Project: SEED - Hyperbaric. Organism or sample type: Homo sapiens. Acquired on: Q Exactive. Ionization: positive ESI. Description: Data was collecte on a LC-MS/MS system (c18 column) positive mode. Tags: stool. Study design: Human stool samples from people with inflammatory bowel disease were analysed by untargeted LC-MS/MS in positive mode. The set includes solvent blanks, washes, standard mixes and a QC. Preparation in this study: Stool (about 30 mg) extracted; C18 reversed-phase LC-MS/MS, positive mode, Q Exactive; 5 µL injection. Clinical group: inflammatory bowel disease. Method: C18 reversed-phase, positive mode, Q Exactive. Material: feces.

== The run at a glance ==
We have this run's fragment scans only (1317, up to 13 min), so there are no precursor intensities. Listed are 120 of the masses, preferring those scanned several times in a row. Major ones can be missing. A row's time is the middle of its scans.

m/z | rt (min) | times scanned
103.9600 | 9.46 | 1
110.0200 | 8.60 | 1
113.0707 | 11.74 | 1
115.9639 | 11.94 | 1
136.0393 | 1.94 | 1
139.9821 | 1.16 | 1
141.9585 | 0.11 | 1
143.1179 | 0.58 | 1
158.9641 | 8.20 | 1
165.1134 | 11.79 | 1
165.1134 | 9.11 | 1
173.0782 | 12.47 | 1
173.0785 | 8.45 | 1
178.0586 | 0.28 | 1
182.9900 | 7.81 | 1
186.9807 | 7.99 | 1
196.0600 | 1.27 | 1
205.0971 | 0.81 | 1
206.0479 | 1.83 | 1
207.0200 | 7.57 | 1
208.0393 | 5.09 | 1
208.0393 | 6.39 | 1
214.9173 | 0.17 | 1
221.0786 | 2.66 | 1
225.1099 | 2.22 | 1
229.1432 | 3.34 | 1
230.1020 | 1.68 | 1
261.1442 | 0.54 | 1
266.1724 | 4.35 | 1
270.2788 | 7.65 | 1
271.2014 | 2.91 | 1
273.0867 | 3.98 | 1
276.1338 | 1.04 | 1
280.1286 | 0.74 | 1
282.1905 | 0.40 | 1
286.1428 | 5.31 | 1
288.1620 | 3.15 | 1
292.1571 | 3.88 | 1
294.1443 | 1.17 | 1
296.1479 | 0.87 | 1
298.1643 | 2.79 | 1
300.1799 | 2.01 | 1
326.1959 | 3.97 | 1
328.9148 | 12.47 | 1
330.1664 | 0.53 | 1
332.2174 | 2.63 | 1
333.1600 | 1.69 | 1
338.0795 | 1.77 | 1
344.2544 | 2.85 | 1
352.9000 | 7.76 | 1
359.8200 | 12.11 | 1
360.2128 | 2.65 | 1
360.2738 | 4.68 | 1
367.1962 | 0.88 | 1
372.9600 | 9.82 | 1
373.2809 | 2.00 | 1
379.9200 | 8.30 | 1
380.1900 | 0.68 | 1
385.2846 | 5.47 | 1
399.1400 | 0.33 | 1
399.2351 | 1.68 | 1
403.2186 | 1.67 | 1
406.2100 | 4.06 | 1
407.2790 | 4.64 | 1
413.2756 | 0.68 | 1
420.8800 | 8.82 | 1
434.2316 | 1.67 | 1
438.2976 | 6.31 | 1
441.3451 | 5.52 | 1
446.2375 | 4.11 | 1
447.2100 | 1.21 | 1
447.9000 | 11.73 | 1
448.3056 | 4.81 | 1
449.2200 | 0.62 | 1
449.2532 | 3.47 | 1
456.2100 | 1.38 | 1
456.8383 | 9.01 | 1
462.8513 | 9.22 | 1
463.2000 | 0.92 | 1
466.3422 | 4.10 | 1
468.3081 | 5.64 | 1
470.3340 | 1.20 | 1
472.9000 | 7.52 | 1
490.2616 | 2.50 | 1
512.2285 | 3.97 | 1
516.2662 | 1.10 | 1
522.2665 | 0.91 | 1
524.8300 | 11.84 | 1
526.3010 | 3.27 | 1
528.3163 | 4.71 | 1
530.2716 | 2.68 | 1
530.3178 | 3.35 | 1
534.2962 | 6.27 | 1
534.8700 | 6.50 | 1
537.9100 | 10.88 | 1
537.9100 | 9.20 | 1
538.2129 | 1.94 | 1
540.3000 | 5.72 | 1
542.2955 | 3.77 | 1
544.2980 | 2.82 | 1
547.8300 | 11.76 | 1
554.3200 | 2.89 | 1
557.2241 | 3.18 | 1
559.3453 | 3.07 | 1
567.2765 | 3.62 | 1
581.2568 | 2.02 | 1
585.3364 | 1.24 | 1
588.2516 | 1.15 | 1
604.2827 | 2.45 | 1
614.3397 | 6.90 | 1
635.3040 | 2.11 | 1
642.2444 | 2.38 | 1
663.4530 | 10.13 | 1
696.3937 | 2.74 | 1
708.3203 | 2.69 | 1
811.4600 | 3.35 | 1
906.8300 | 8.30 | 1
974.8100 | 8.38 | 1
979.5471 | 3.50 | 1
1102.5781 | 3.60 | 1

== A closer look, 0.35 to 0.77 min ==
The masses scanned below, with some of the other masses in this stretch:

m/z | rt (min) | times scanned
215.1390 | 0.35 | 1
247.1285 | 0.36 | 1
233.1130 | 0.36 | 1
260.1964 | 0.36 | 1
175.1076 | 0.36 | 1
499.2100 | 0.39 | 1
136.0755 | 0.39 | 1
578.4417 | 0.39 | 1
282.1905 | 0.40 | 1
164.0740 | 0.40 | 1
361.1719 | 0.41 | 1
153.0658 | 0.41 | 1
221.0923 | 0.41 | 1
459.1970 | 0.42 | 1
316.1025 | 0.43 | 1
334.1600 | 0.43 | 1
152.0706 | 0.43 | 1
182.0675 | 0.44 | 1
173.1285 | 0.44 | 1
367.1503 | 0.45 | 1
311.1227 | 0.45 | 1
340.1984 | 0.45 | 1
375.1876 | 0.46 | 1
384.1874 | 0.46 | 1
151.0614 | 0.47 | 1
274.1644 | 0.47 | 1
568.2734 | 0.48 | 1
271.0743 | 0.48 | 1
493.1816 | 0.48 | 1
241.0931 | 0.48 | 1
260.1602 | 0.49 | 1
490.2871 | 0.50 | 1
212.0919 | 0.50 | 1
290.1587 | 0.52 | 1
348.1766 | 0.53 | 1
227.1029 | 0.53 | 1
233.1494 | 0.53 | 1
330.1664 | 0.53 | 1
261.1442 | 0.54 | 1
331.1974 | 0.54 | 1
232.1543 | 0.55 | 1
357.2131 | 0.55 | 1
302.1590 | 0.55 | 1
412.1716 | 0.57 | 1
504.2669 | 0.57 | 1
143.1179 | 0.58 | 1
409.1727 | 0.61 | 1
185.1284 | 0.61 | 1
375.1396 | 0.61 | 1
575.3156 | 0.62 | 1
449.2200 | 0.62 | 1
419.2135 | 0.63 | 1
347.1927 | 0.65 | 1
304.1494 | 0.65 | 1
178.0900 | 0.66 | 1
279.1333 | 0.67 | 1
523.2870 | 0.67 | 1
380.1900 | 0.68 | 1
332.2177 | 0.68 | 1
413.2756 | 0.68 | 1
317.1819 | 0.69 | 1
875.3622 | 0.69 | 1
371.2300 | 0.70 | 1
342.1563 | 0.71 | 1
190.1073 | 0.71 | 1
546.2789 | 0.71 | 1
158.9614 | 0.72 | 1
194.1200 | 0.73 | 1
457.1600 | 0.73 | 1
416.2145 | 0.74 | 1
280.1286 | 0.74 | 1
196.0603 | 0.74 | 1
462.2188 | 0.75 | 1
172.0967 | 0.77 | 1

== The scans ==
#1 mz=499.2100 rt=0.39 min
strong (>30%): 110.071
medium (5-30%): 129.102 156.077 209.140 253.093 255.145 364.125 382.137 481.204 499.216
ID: Low-mass fragments fit 156.077 C6H10N3O2+, 129.102 C6H13N2O+, 110.071 C5H8N3+. No confident formula. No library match.

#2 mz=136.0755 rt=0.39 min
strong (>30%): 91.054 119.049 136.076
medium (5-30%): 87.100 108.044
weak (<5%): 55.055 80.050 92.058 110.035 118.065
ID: Composition C8H10NO+; not identified further. Estimated probability 1.00.
Assigned peaks: 136.076 precursor; 119.049 C8H7O+ (loss of NH3); 118.065 C8H8N+ (loss of H2O); 108.044 C6H6NO+ (loss of C2H4); 91.054 C7H7+ (loss of CH3NO); 80.050 C5H6N+ (loss of C3H4O)

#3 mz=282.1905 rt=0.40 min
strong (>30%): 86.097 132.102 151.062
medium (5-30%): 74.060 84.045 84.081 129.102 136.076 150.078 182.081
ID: Low-mass fragments fit 136.076 C8H10NO+, 132.102 C6H14NO2+, 129.102 C6H13N2O+, 86.097 C5H12N+, 84.081 C5H10N+, 84.045 C4H6NO+, 74.060 C3H8NO+. No confident formula. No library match.

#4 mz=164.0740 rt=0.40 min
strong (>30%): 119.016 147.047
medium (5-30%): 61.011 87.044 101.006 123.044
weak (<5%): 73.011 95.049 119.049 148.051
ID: Composition C6H14NO2S+; not identified further. Estimated probability 1.00.
Assigned peaks: 147.047 C6H11O2S+ (loss of NH3); 119.016 C4H7O2S+ (loss of C2H7N); 101.006 C4H5OS+; 87.044 C4H7O2+ (loss of C2H7NS); 61.011 C2H5S+ (loss of C4H9NO2)

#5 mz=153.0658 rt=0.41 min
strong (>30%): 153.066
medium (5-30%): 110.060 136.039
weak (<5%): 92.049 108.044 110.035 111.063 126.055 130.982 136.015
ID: N1-Methyl-2-pyridone-5-carboxamide, Cn1cc(C(N)=O)ccc1=O; C7H8N2O2, [M+H]+. No standard was run. Estimated probability 0.93. Class: Pyridines and derivatives.
Chance of each structure for C7H8N2O2 [M+H]+: N1-Methyl-2-pyridone-5-carboxamide, Cn1cc(C(N)=O)ccc1=O, p=93%; other, p=7%
Assigned peaks: 153.066 precursor; 136.039 C7H6NO2+ (loss of NH3); 126.055 C6H8NO2+ (loss of HCN); 110.060 C6H8NO+ (loss of HNCO); 108.044 C6H6NO+ (loss of CH3NO); 92.049 C6H6N+ (loss of CH3NO2)

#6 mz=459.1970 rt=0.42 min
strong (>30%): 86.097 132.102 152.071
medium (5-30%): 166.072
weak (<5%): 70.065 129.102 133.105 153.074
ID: Tentative formulas, best first: C19H28N6NaO6+ 0.51. Top candidate: [M+Na]+ of C19H28N6O6. Under C19H28N6NaO6+: fragments: 166.072 C6H8N5O+, 152.071 C8H10NO2+, 132.102 C6H14NO2+, 86.097 C5H12N+. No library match.

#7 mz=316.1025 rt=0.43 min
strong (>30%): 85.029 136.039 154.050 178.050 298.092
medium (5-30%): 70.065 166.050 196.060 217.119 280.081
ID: Ion C13H18NO8+, likely [M+H]+ of C13H17NO8; structure open. Estimated probability 0.97.
Chance of each structure for C13H17NO8 [M+H]+: O=C(O)c1cc(NC2OC(CO)C(O)C(O)C2O)ccc1O, p=11%; O=C(O)c1ccc(O)c(NC2OC(CO)C(O)C(O)C2O)c1 (in silico), p=6%; O=C(O)c1ccc(NC2OC(CO)C(O)C(O)C2O)cc1O, p=3%; O=C(O)c1cccc(NOC2OC(CO)C(O)C(O)C2O)c1, p=3%; other, p=77%
Assigned peaks: 298.092 C13H16NO7+ (loss of H2O); 280.081 C13H14NO6+ (loss of 2 H2O); 196.060 C9H10NO4+ (loss of C4H8O4); 178.050 C9H8NO3+ (loss of C4H10O5); 166.050 C8H8NO3+ (loss of C5H10O5); 154.050 C7H8NO3+ (loss of C6H10O5); 136.039 C7H6NO2+ (loss of C6H12O6); 85.029 C4H5O2+; 70.065 C4H8N+

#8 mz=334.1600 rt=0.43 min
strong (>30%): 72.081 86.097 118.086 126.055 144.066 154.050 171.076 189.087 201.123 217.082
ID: Ion C13H24N3O7+, likely [M+H]+ of C13H23N3O7; structure open. Estimated probability 0.97.
Assigned peaks: 217.082 C8H13N2O5+ (loss of C5H11NO2); 201.123 C9H17N2O3+ (loss of C4H7NO4); 189.087 C7H13N2O4+ (loss of C6H11NO3); 171.076 C7H11N2O3+ (loss of C6H13NO4); 154.050 C7H8NO3+ (loss of C6H16N2O4); 144.066 C6H10NO3+ (loss of C7H14N2O4); 126.055 C6H8NO2+; 118.086 C5H12NO2+; 86.097 C5H12N+; 72.081 C4H10N+

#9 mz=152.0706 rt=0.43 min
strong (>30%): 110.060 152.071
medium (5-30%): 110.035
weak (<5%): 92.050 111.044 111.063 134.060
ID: Composition C8H10NO2+; not identified further. Estimated probability 1.00.
Assigned peaks: 152.071 precursor; 110.060 C6H8NO+ (loss of C2H2O)

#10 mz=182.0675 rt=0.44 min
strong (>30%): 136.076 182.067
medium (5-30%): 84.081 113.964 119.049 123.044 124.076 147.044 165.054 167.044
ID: Ion C6H8N5O2+, likely [M+H]+ of C6H7N5O2; structure open.

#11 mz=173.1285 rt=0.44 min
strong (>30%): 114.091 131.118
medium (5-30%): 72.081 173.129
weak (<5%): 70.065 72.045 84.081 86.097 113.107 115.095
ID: [M+H]+ of N-(4-acetamidobutyl)acetamide (C8H16N2O2); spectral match. CC(=O)NCCCCNC(C)=O.
Assigned peaks: 173.129 precursor; 131.118 C6H15N2O+ (loss of C2H2O); 114.091 C6H12NO+ from *CCCCNC(C)=O; 113.107 C6H13N2+ (loss of C2H4O2); 86.097 C5H12N+ (loss of C3H5NO2); 84.081 C5H10N+ (loss of C3H7NO2); 72.081 C4H10N+ (loss of C4H7NO2); 72.045 C3H6NO+ (loss of C5H11NO); 70.065 C4H8N+ (loss of C4H9NO2)

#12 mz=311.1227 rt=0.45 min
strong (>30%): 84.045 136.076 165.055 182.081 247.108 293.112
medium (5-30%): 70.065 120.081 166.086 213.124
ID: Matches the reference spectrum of alpha-Glutamyl-Tyrosine. Formula C14H18N2O6, ion [M+H]+, structure c1cc(CC(NC(=O)C(N)CCC(=O)O)C(=O)O)ccc1O.
Assigned peaks: 293.112 C14H17N2O5+ (loss of H2O); 247.108 C13H15N2O3+ (loss of CH2O2 + H2O); 213.124 C10H17N2O3+ (loss of C4H2O3); 182.081 C9H12NO3+ from *NC(Cc1ccc(O)cc1)C(=O)O; 166.086 C9H12NO2+ (loss of C5H7NO4); 165.055 C9H9O3+ from *C(Cc1ccc(O)cc1)C(=O)O; 136.076 C8H10NO+ tyrosine immonium; 120.081 C8H10N+ phenylalanine immonium; 84.045 C4H6NO+

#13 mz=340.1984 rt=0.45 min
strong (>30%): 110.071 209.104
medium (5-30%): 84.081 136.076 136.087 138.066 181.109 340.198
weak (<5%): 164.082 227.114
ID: Ion C15H26N5O4+, likely [M+H]+ of C15H25N5O4; structure open. Estimated probability 0.95. Class: Polypeptides.
Chance of each structure for C15H25N5O4 [M+H]+: CCC(C)C(NC(=O)C(Cc1cnc[nH]1)NC(=O)C(C)N)C(=O)O, p=9%; CC(C)CC(NC(=O)C(Cc1cnc[nH]1)NC(=O)C(C)N)C(=O)O, p=4%; other, p=87%
Assigned peaks: 340.198 precursor; 227.114 C9H15N4O3+ (loss of C6H11NO); 209.104 C9H13N4O2+ (loss of C6H13NO2); 181.109 C8H13N4O+ (loss of C7H13NO3); 164.082 C8H10N3O+ (loss of C7H16N2O3); 138.066 C6H8N3O+; 136.087 C7H10N3+; 136.076 C8H10NO+; 110.071 C5H8N3+; 84.081 C5H10N+

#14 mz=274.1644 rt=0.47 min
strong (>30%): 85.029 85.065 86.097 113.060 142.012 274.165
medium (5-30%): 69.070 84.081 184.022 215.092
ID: acylcarnitine; CAR 6:1;O; C13H23NO5; [M+H]+.
Assigned peaks: 274.165 precursor; 215.092 C10H15O5+ (loss of C3H9N); 113.060 C6H9O2+ (loss of C7H15NO3); 86.097 C5H12N+ (loss of C8H12O5); 85.065 C5H9O+ (loss of C8H15NO4); 85.029 C4H5O2+ (loss of C9H19NO3); 84.081 C5H10N+ (loss of C8H14O5); 69.070 C5H9+

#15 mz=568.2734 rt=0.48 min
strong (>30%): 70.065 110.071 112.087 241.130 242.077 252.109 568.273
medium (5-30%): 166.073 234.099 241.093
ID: Ion C24H38N7O9+, likely [M+H]+ of C24H37N7O9; structure open. This scan alone may not settle the call. Estimated probability 0.84.
Chance of each structure for C24H37N7O9 [M+H]+: CC(O)C(NC(=O)C(CCC(=O)O)NC(=O)C(N)CCCNC(=N)N)C(=O)NC(Cc1ccc(O)cc1)C(=O)O (in silico), p=11%; CC(O)C(NC(=O)C(N)CCCNC(=N)N)C(=O)NC(CCC(=O)O)C(=O)NC(Cc1ccc(O)cc1)C(=O)O (in silico), p=3%; other, p=86%
Assigned peaks: 568.273 precursor; 252.109 C10H14N5O3+; 242.077 C9H12N3O5+; 241.130 C10H17N4O3+; 241.093 C9H13N4O4+; 234.099 C10H12N5O2+; 166.073 C6H8N5O+; 112.087 C5H10N3+; 110.071 C5H8N3+; 70.065 C4H8N+

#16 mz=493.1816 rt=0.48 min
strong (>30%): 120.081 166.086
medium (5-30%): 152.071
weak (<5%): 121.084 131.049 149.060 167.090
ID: Low-mass fragments fit 152.071 C8H10NO2+, 120.081 C8H10N+. No confident formula. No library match.

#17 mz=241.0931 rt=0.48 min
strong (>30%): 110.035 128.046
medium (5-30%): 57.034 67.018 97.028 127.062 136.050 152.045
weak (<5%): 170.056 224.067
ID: Composition C9H13N4O4+; not identified further. Estimated probability 1.00.
Assigned peaks: 224.067 C9H10N3O4+ (loss of NH3); 152.045 C6H6N3O2+ (loss of C3H7NO2); 136.050 C6H6N3O+ (loss of C3H7NO3); 128.046 C4H6N3O2+ (loss of C5H7NO2); 127.062 C4H7N4O+ (loss of C5H6O3); 110.035 C4H4N3O+ (loss of C5H9NO3); 97.028 C5H5O2+ (loss of C4H8N4O2); 67.018 C4H3O+ (loss of C5H10N4O3); 57.034 C3H5O+ (loss of C6H8N4O3)

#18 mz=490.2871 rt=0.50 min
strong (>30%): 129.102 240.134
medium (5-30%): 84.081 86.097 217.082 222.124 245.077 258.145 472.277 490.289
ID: Ion C21H40N5O8+, likely [M+H]+ of C21H39N5O8; structure open. Estimated probability 0.96. Class: Polypeptides.
Assigned peaks: 490.289 precursor; 472.277 C21H38N5O7+ (loss of H2O); 258.145 C11H20N3O4+; 245.077 C9H13N2O6+; 240.134 C11H18N3O3+; 222.124 C11H16N3O2+; 217.082 C8H13N2O5+; 129.102 C6H13N2O+; 86.097 C5H12N+; 84.081 C5H10N+

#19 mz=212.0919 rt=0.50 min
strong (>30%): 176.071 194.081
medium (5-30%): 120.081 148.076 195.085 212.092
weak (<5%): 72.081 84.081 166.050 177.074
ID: Likely CC(O)CNc1cc(C(=O)O)ccc1O (C10H13NO4, [M+H]+). Estimated probability 0.72. Class: Benzene and substituted derivatives.
Chance of each structure for C10H13NO4 [M+H]+: CC(O)CNc1cc(C(=O)O)ccc1O, p=72%; other, p=28%
Assigned peaks: 212.092 precursor; 194.081 C10H12NO3+ (loss of H2O); 176.071 C10H10NO2+ (loss of 2 H2O); 148.076 C9H10NO+ (loss of CH2O2 + H2O); 120.081 C8H10N+ (loss of C2H4O4)

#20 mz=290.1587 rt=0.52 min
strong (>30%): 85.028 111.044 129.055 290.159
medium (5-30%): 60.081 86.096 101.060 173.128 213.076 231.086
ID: [M+H]+ of CAR 6:1;O2, C13H23NO6 (rule-based lipid annotation). The places of the oxygens and of any double bond are not determined.
Assigned peaks: 290.159 precursor; 231.086 C10H15O6+ (loss of C3H9N); 213.076 C10H13O5+; 129.055 C6H9O3+ (loss of C7H15NO3); 111.044 C6H7O2+ (loss of C7H17NO4); 101.060 C5H9O2+ (loss of C8H15NO4); 86.096 C5H12N+; 85.028 C4H5O2+; 60.081 C3H10N+

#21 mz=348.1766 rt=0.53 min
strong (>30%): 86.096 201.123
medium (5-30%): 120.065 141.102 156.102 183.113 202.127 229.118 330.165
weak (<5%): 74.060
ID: Ion C14H26N3O7+, likely [M+H]+ of C14H25N3O7; structure open. Estimated probability 0.98.
Chance of each structure for C14H25N3O7 [M+H]+: Asp-Leu-Thr, CC(C)CC(NC(=O)C(N)CC(=O)O)C(=O)NC(C(=O)O)C(C)O, p=20%; Asp-Ile-Thr, CCC(C)C(NC(=O)C(N)CC(=O)O)C(=O)NC(C(=O)O)C(C)O, p=13%; other, p=67%
Assigned peaks: 330.165 C14H24N3O6+ (loss of H2O); 229.118 C10H17N2O4+ (loss of C4H9NO3); 201.123 C9H17N2O3+ (loss of C5H9NO4); 183.113 C9H15N2O2+ (loss of C5H11NO5); 156.102 C8H14NO2+ (loss of C6H12N2O5); 141.102 C7H13N2O+; 120.065 C4H10NO3+; 86.096 C5H12N+; 74.060 C3H8NO+

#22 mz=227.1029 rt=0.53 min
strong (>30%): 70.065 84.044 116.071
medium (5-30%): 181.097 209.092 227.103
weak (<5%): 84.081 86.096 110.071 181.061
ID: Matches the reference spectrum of PyroGlu-Pro. Formula C10H14N2O4, ion [M+H]+, structure O=C1CCC(C(=O)N2CCCC2C(=O)O)N1.
Assigned peaks: 227.103 precursor; 209.092 C10H13N2O3+ (loss of H2O); 181.097 C9H13N2O2+ (loss of CH2O2); 116.071 C5H10NO2+ (loss of C5H5NO2); 86.096 C5H12N+ (loss of C5H3NO4); 84.081 C5H10N+ (loss of C5H5NO4); 84.044 C4H6NO+ from *C1CCC(=O)N1; 70.065 C4H8N+ pyrrolinium (proline/pyrrolidine immonium)

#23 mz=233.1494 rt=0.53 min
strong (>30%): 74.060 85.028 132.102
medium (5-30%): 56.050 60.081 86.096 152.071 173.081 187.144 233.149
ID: Ion C10H21N2O4+, likely [M+H]+ of C10H20N2O4; structure open. Estimated probability 0.99.
Assigned peaks: 233.149 precursor; 187.144 C9H19N2O2+ (loss of CH2O2); 173.081 C8H13O4+ (loss of C2H8N2); 152.071 C8H10NO2+; 132.102 C6H14NO2+ (loss of C4H7NO2); 86.096 C5H12N+ (loss of C5H9NO4); 85.028 C4H5O2+ (loss of C6H16N2O2); 74.060 C3H8NO+ (loss of C7H13NO3); 60.081 C3H10N+ (loss of C7H11NO4); 56.050 C3H6N+ (loss of C7H15NO4)

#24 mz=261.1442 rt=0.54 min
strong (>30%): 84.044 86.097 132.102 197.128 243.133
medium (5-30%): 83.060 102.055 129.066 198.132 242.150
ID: Ion C11H21N2O5+, likely [M+H]+ of C11H20N2O5; structure open. Estimated probability 0.99.
Chance of each structure for C11H20N2O5 [M+H]+: glutamylisoleucine, CCC(C)C(NC(=O)C(N)CCC(=O)O)C(=O)O, p=43%; Glu-Leu, CC(C)CC(NC(=O)C(N)CCC(=O)O)C(=O)O, p=3%; gamma-Glu-Ile, CCC(C)C(NC(=O)CCC(N)C(=O)O)C(=O)O, p=3%; other, p=51%
Assigned peaks: 243.133 C11H19N2O4+ (loss of H2O); 197.128 C10H17N2O2+ (loss of CH2O2 + H2O); 132.102 C6H14NO2+ (loss of C5H7NO3); 129.066 C5H9N2O2+ (loss of C6H12O3); 102.055 C4H8NO2+ (loss of C7H13NO3); 86.097 C5H12N+ (loss of C6H9NO5); 84.044 C4H6NO+ (loss of C7H15NO4); 83.060 C4H7N2+ (loss of C7H14O5)

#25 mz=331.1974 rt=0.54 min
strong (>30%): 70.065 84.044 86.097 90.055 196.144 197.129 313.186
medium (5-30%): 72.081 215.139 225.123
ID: Ion C14H27N4O5+, likely [M+H]+ of C14H26N4O5; structure open. Estimated probability 0.97.
Chance of each structure for C14H26N4O5 [M+H]+: Gln-Leu-Ala, CC(C)CC(NC(=O)C(N)CCC(N)=O)C(=O)NC(C)C(=O)O, p=16%; Gln-Ile-Ala, CCC(C)C(NC(=O)C(N)CCC(N)=O)C(=O)NC(C)C(=O)O, p=6%; other, p=78%
Assigned peaks: 313.186 C14H25N4O4+ (loss of H2O); 225.123 C11H17N2O3+ (loss of C3H10N2O2); 215.139 C10H19N2O3+ (loss of C4H8N2O2); 197.129 C10H17N2O2+ (loss of C4H10N2O3); 196.144 C10H18N3O+ (loss of C4H9NO4); 90.055 C3H8NO2+; 86.097 C5H12N+; 84.044 C4H6NO+; 72.081 C4H10N+; 70.065 C4H8N+

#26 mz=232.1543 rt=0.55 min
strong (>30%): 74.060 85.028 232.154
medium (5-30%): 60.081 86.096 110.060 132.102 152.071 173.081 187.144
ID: Level 3: CAR 4:0 | C11H21NO4 | [M+H]+.
Assigned peaks: 232.154 precursor; 173.081 C8H13O4+ (loss of C3H9N); 152.071 C8H10NO2+; 132.102 C6H14NO2+ (loss of C5H8O2); 110.060 C6H8NO+; 86.096 C5H12N+ (loss of C6H10O4); 85.028 C4H5O2+ (loss of C7H17NO2); 74.060 C3H8NO+ (loss of C8H14O3); 60.081 C3H10N+ (loss of C8H12O4)

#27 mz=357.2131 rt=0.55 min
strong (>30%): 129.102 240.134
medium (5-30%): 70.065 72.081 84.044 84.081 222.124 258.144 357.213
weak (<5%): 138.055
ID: Composition C16H29N4O5+; not identified further. Estimated probability 0.97.
Chance of each structure: Glu-Lys-Val, CC(C)C(NC(=O)C(CCCCN)NC(=O)C(N)CCC(=O)O)C(=O)O as [M+H-H2O]+, p=17%; CC(C)C(NC(=O)C(CCCCN)NC(=O)C1CCC(=O)N1)C(=O)O as [M+H]+ (in silico), p=11%; other, p=72%
Assigned peaks: 357.213 precursor; 258.144 C11H20N3O4+ (loss of C5H9NO); 240.134 C11H18N3O3+ (loss of C5H11NO2); 222.124 C11H16N3O2+ (loss of C5H13NO3); 138.055 C7H8NO2+; 129.102 C6H13N2O+; 84.081 C5H10N+; 84.044 C4H6NO+; 72.081 C4H10N+; 70.065 C4H8N+

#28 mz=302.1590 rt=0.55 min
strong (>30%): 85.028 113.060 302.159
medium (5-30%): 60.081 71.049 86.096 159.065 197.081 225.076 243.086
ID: [M+H]+ of CAR 7:2;O2, C14H23NO6 (rule-based lipid annotation).
Assigned peaks: 302.159 precursor; 243.086 C11H15O6+ (loss of C3H9N); 225.076 C11H13O5+; 197.081 C10H13O4+ (loss of C4H11NO2); 159.065 C7H11O4+ (loss of C7H13NO2); 113.060 C6H9O2+ (loss of C8H15NO4); 86.096 C5H12N+; 85.028 C4H5O2+; 71.049 C4H7O+; 60.081 C3H10N+

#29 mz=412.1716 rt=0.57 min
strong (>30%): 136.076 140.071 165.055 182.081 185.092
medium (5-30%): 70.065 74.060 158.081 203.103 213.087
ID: Ion C18H26N3O8+, likely [M+H]+ of C18H25N3O8; structure open. Estimated probability 1.00.
Chance of each structure for C18H25N3O8 [M+H]+: Glu-Thr-Tyr, CC(O)C(NC(=O)C(N)CCC(=O)O)C(=O)NC(Cc1ccc(O)cc1)C(=O)O, p=48%; other, p=52%
Assigned peaks: 213.087 C9H13N2O4+ (loss of C9H13NO4); 203.103 C8H15N2O4+; 185.092 C8H13N2O3+; 182.081 C9H12NO3+; 165.055 C9H9O3+; 158.081 C7H12NO3+; 140.071 C7H10NO2+; 136.076 C8H10NO+; 74.060 C3H8NO+; 70.065 C4H8N+

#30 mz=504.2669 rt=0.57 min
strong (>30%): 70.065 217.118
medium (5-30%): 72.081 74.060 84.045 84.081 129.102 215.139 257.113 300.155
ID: Ion C21H38N5O9+, likely [M+H]+ of C21H37N5O9; structure open. Estimated probability 0.96.
Chance of each structure for C21H37N5O9 [M+H]+: CC(C)C(N)C(=O)NC(CO)C(=O)NC(C(=O)N1CCCC1C(=O)NC(C(=O)O)C(C)O)C(C)O (in silico), p=11%; other, p=89%
Assigned peaks: 300.155 C13H22N3O5+; 257.113 C11H17N2O5+; 217.118 C9H17N2O4+; 215.139 C10H19N2O3+; 129.102 C6H13N2O+; 84.081 C5H10N+; 84.045 C4H6NO+; 74.060 C3H8NO+; 72.081 C4H10N+; 70.065 C4H8N+

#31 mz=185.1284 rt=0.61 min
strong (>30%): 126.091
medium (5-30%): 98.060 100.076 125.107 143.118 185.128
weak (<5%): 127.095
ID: Composition C9H17N2O2+; not identified further. Estimated probability 1.00.
Assigned peaks: 185.128 precursor; 143.118 C7H15N2O+ (loss of C2H2O); 126.091 C7H12NO+ (loss of C2H5NO); 125.107 C7H13N2+ (loss of C2H4O2); 100.076 C5H10NO+ (loss of C4H7NO); 98.060 C5H8NO+ (loss of C4H9NO)

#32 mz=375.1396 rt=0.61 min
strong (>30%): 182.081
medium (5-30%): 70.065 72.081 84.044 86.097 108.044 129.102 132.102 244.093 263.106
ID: Ion formula probably C15H23N2O9+. Estimated probability 0.53.
Assigned peaks: 182.081 C9H12NO3+ (loss of C6H11NO6); 132.102 C6H14NO2+; 129.102 C6H13N2O+; 108.044 C6H6NO+; 86.097 C5H12N+; 84.044 C4H6NO+; 72.081 C4H10N+; 70.065 C4H8N+

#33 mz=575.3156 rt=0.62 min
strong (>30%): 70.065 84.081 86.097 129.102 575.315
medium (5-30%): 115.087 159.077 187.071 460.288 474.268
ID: Low-mass fragments fit 159.077 C6H11N2O3+, 129.102 C6H13N2O+, 115.087 C5H11N2O+, 86.097 C5H12N+, 84.081 C5H10N+, 70.065 C4H8N+. Tentative formulas, best first: C26H44N6NaO7+ 0.11. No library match.

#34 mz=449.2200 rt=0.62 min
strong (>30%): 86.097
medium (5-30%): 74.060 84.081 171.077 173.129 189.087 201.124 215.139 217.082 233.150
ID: Low-mass fragments fit 173.129 C8H17N2O2+, 171.077 C7H11N2O3+, 86.097 C5H12N+, 84.081 C5H10N+, 74.060 C3H8NO+. Tentative formulas, best first: C23H34N2O5P+ 0.08. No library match.

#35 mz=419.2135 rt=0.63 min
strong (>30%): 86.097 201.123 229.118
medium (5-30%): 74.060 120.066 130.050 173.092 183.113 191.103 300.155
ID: Ion C17H31N4O8+, likely [M+H]+ of C17H30N4O8; structure open. Estimated probability 1.00.
Assigned peaks: 300.155 C13H22N3O5+ (loss of C4H9NO3); 229.118 C10H17N2O4+ (loss of C7H14N2O4); 201.123 C9H17N2O3+; 191.103 C7H15N2O4+; 183.113 C9H15N2O2+; 173.092 C7H13N2O3+; 130.050 C5H8NO3+; 120.066 C4H10NO3+; 86.097 C5H12N+; 74.060 C3H8NO+

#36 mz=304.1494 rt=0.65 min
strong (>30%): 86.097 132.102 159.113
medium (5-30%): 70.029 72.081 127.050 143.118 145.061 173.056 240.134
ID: Ion C12H22N3O6+, likely [M+H]+ of C12H21N3O6; structure open. Estimated probability 0.97.
Chance of each structure for C12H21N3O6 [M+H]+: Asp-Gly-Ile, CCC(C)C(NC(=O)CNC(=O)C(N)CC(=O)O)C(=O)O, p=12%; Asp-Gly-Leu, CC(C)CC(NC(=O)CNC(=O)C(N)CC(=O)O)C(=O)O, p=5%; Gly-Asp-Ile, CCC(C)C(NC(=O)C(CC(=O)O)NC(=O)CN)C(=O)O, p=3%; other, p=80%
Assigned peaks: 240.134 C11H18N3O3+ (loss of CH2O2 + H2O); 173.056 C6H9N2O4+ (loss of C6H13NO2); 159.113 C7H15N2O2+ (loss of C5H7NO4); 145.061 C5H9N2O3+ (loss of C7H13NO3); 143.118 C7H15N2O+ (loss of C5H7NO5); 132.102 C6H14NO2+ (loss of C6H8N2O4); 127.050 C5H7N2O2+ (loss of C7H15NO4); 86.097 C5H12N+; 72.081 C4H10N+; 70.029 C3H4NO+

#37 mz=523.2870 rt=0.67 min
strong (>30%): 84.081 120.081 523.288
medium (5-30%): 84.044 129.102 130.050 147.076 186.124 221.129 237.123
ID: Ion formula probably C24H39N6O7+. Estimated probability 0.70.
Assigned peaks: 523.288 precursor; 237.123 C12H17N2O3+; 221.129 C12H17N2O2+; 186.124 C8H16N3O2+; 147.076 C5H11N2O3+; 130.050 C5H8NO3+; 129.102 C6H13N2O+; 120.081 C8H10N+; 84.081 C5H10N+; 84.044 C4H6NO+

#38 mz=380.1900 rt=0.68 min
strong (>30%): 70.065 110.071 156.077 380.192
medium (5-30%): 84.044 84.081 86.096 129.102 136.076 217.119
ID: Low-mass fragments fit 156.077 C6H10N3O2+, 136.076 C8H10NO+, 129.102 C6H13N2O+, 110.071 C5H8N3+, 86.096 C5H12N+, 84.081 C5H10N+, 84.044 C4H6NO+, 70.065 C4H8N+. No confident formula. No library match.

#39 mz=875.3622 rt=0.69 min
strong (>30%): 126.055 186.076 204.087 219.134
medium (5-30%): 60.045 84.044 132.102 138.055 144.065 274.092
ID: Ion formula probably C34H59N4O22+. Estimated probability 0.68.
Assigned peaks: 274.092 C11H16NO7+; 219.134 C9H19N2O4+; 204.087 C8H14NO5+; 186.076 C8H12NO4+; 144.065 C6H10NO3+; 138.055 C7H8NO2+; 132.102 C6H14NO2+; 126.055 C6H8NO2+; 84.044 C4H6NO+; 60.045 C2H6NO+

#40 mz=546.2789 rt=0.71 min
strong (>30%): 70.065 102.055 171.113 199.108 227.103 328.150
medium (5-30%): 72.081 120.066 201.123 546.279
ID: Low-mass fragments fit 171.113 C8H15N2O2+, 120.066 C4H10NO3+, 102.055 C4H8NO2+, 72.081 C4H10N+, 70.065 C4H8N+. No confident formula. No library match.

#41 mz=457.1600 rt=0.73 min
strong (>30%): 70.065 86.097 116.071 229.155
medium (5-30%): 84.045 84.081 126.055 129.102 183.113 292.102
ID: Tentative formulas, best first: C23H25N2O8+ 0.71. Top candidate: [M+H]+ of C23H24N2O8. Under C23H25N2O8+: peaks explained: 292.102 C11H18NO8+, 183.113 C9H15N2O2+, 129.102 C6H13N2O+, 126.055 C6H8NO2+, 116.071 C5H10NO2+, 86.097 C5H12N+, 84.081 C5H10N+, 84.045 C4H6NO+, 70.065 C4H8N+. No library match.

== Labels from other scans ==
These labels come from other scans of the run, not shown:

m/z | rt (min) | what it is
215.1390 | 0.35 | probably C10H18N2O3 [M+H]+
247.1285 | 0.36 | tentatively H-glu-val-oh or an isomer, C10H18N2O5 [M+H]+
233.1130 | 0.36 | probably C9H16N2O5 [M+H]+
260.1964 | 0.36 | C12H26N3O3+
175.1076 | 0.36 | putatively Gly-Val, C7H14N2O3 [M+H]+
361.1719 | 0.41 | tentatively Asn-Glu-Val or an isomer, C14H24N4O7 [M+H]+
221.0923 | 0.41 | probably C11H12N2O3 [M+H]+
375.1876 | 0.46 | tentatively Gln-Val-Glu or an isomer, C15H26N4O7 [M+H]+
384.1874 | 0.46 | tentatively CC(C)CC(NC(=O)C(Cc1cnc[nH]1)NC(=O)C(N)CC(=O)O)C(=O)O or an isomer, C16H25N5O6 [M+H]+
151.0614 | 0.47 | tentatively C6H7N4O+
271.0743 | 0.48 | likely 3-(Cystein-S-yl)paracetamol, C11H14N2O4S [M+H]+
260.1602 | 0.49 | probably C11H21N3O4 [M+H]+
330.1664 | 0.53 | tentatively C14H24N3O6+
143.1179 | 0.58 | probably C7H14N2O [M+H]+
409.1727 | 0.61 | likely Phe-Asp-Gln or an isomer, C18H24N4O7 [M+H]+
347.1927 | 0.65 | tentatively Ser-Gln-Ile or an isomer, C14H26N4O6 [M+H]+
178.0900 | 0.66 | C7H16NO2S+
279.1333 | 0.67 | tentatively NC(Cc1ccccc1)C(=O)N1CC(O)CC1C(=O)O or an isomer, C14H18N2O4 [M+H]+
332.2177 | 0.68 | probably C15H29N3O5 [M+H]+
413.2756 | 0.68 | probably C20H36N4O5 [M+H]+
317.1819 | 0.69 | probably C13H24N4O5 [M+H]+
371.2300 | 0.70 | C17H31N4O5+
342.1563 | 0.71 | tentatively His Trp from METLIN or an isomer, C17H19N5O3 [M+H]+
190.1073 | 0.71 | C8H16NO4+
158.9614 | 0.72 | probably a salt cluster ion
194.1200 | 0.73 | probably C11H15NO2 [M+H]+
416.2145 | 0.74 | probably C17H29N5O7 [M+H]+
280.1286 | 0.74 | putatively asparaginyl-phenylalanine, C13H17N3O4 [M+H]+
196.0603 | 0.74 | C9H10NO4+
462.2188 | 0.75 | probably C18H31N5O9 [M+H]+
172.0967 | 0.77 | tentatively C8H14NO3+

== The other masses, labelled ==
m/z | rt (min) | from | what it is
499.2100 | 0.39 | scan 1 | unknown
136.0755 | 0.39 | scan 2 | C8H10NO+
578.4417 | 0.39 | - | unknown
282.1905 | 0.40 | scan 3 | unknown
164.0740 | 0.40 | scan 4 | C6H14NO2S+
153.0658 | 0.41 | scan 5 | N1-Methyl-2-pyridone-5-carboxamide, C7H8N2O2 [M+H]+
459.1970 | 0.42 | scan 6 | unknown
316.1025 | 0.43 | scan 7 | probably C13H17NO8 [M+H]+
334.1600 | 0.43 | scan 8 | probably C13H23N3O7 [M+H]+
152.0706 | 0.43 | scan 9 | C8H10NO2+
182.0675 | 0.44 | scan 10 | probably C6H7N5O2 [M+H]+
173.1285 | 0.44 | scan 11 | putatively N-(4-acetamidobutyl)acetamide, C8H16N2O2 [M+H]+
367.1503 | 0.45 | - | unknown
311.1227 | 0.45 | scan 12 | putatively alpha-Glutamyl-Tyrosine, C14H18N2O6 [M+H]+
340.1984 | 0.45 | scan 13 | probably C15H25N5O4 [M+H]+
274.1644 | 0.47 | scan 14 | CAR 6:1;O, C13H23NO5 [M+H]+
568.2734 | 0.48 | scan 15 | probably C24H37N7O9 [M+H]+
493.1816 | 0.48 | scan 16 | unknown
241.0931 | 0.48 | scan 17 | C9H13N4O4+
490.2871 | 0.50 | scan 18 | probably C21H39N5O8 [M+H]+
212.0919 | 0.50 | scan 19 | likely CC(O)CNc1cc(C(=O)O)ccc1O, C10H13NO4 [M+H]+
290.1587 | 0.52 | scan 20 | CAR 6:1;O2, C13H23NO6 [M+H]+
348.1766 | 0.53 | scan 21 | probably C14H25N3O7 [M+H]+
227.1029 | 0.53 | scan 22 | putatively PyroGlu-Pro, C10H14N2O4 [M+H]+
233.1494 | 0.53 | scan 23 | probably C10H20N2O4 [M+H]+
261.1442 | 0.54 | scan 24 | probably C11H20N2O5 [M+H]+
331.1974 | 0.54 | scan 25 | probably C14H26N4O5 [M+H]+
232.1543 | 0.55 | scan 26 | CAR 4:0, C11H21NO4 [M+H]+
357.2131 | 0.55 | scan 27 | C16H29N4O5+
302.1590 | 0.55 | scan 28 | CAR 7:2;O2, C14H23NO6 [M+H]+
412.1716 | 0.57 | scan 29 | probably C18H25N3O8 [M+H]+
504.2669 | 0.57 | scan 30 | probably C21H37N5O9 [M+H]+
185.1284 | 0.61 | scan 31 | C9H17N2O2+
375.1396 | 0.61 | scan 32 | tentatively C15H23N2O9+
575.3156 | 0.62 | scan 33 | unknown
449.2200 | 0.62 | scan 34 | unknown
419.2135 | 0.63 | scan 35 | probably C17H30N4O8 [M+H]+
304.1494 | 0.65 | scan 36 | probably C12H21N3O6 [M+H]+
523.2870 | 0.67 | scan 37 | tentatively C24H39N6O7+
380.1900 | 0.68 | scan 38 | unknown
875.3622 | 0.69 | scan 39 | tentatively C34H59N4O22+
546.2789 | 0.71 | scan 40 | unknown
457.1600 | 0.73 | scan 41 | unknown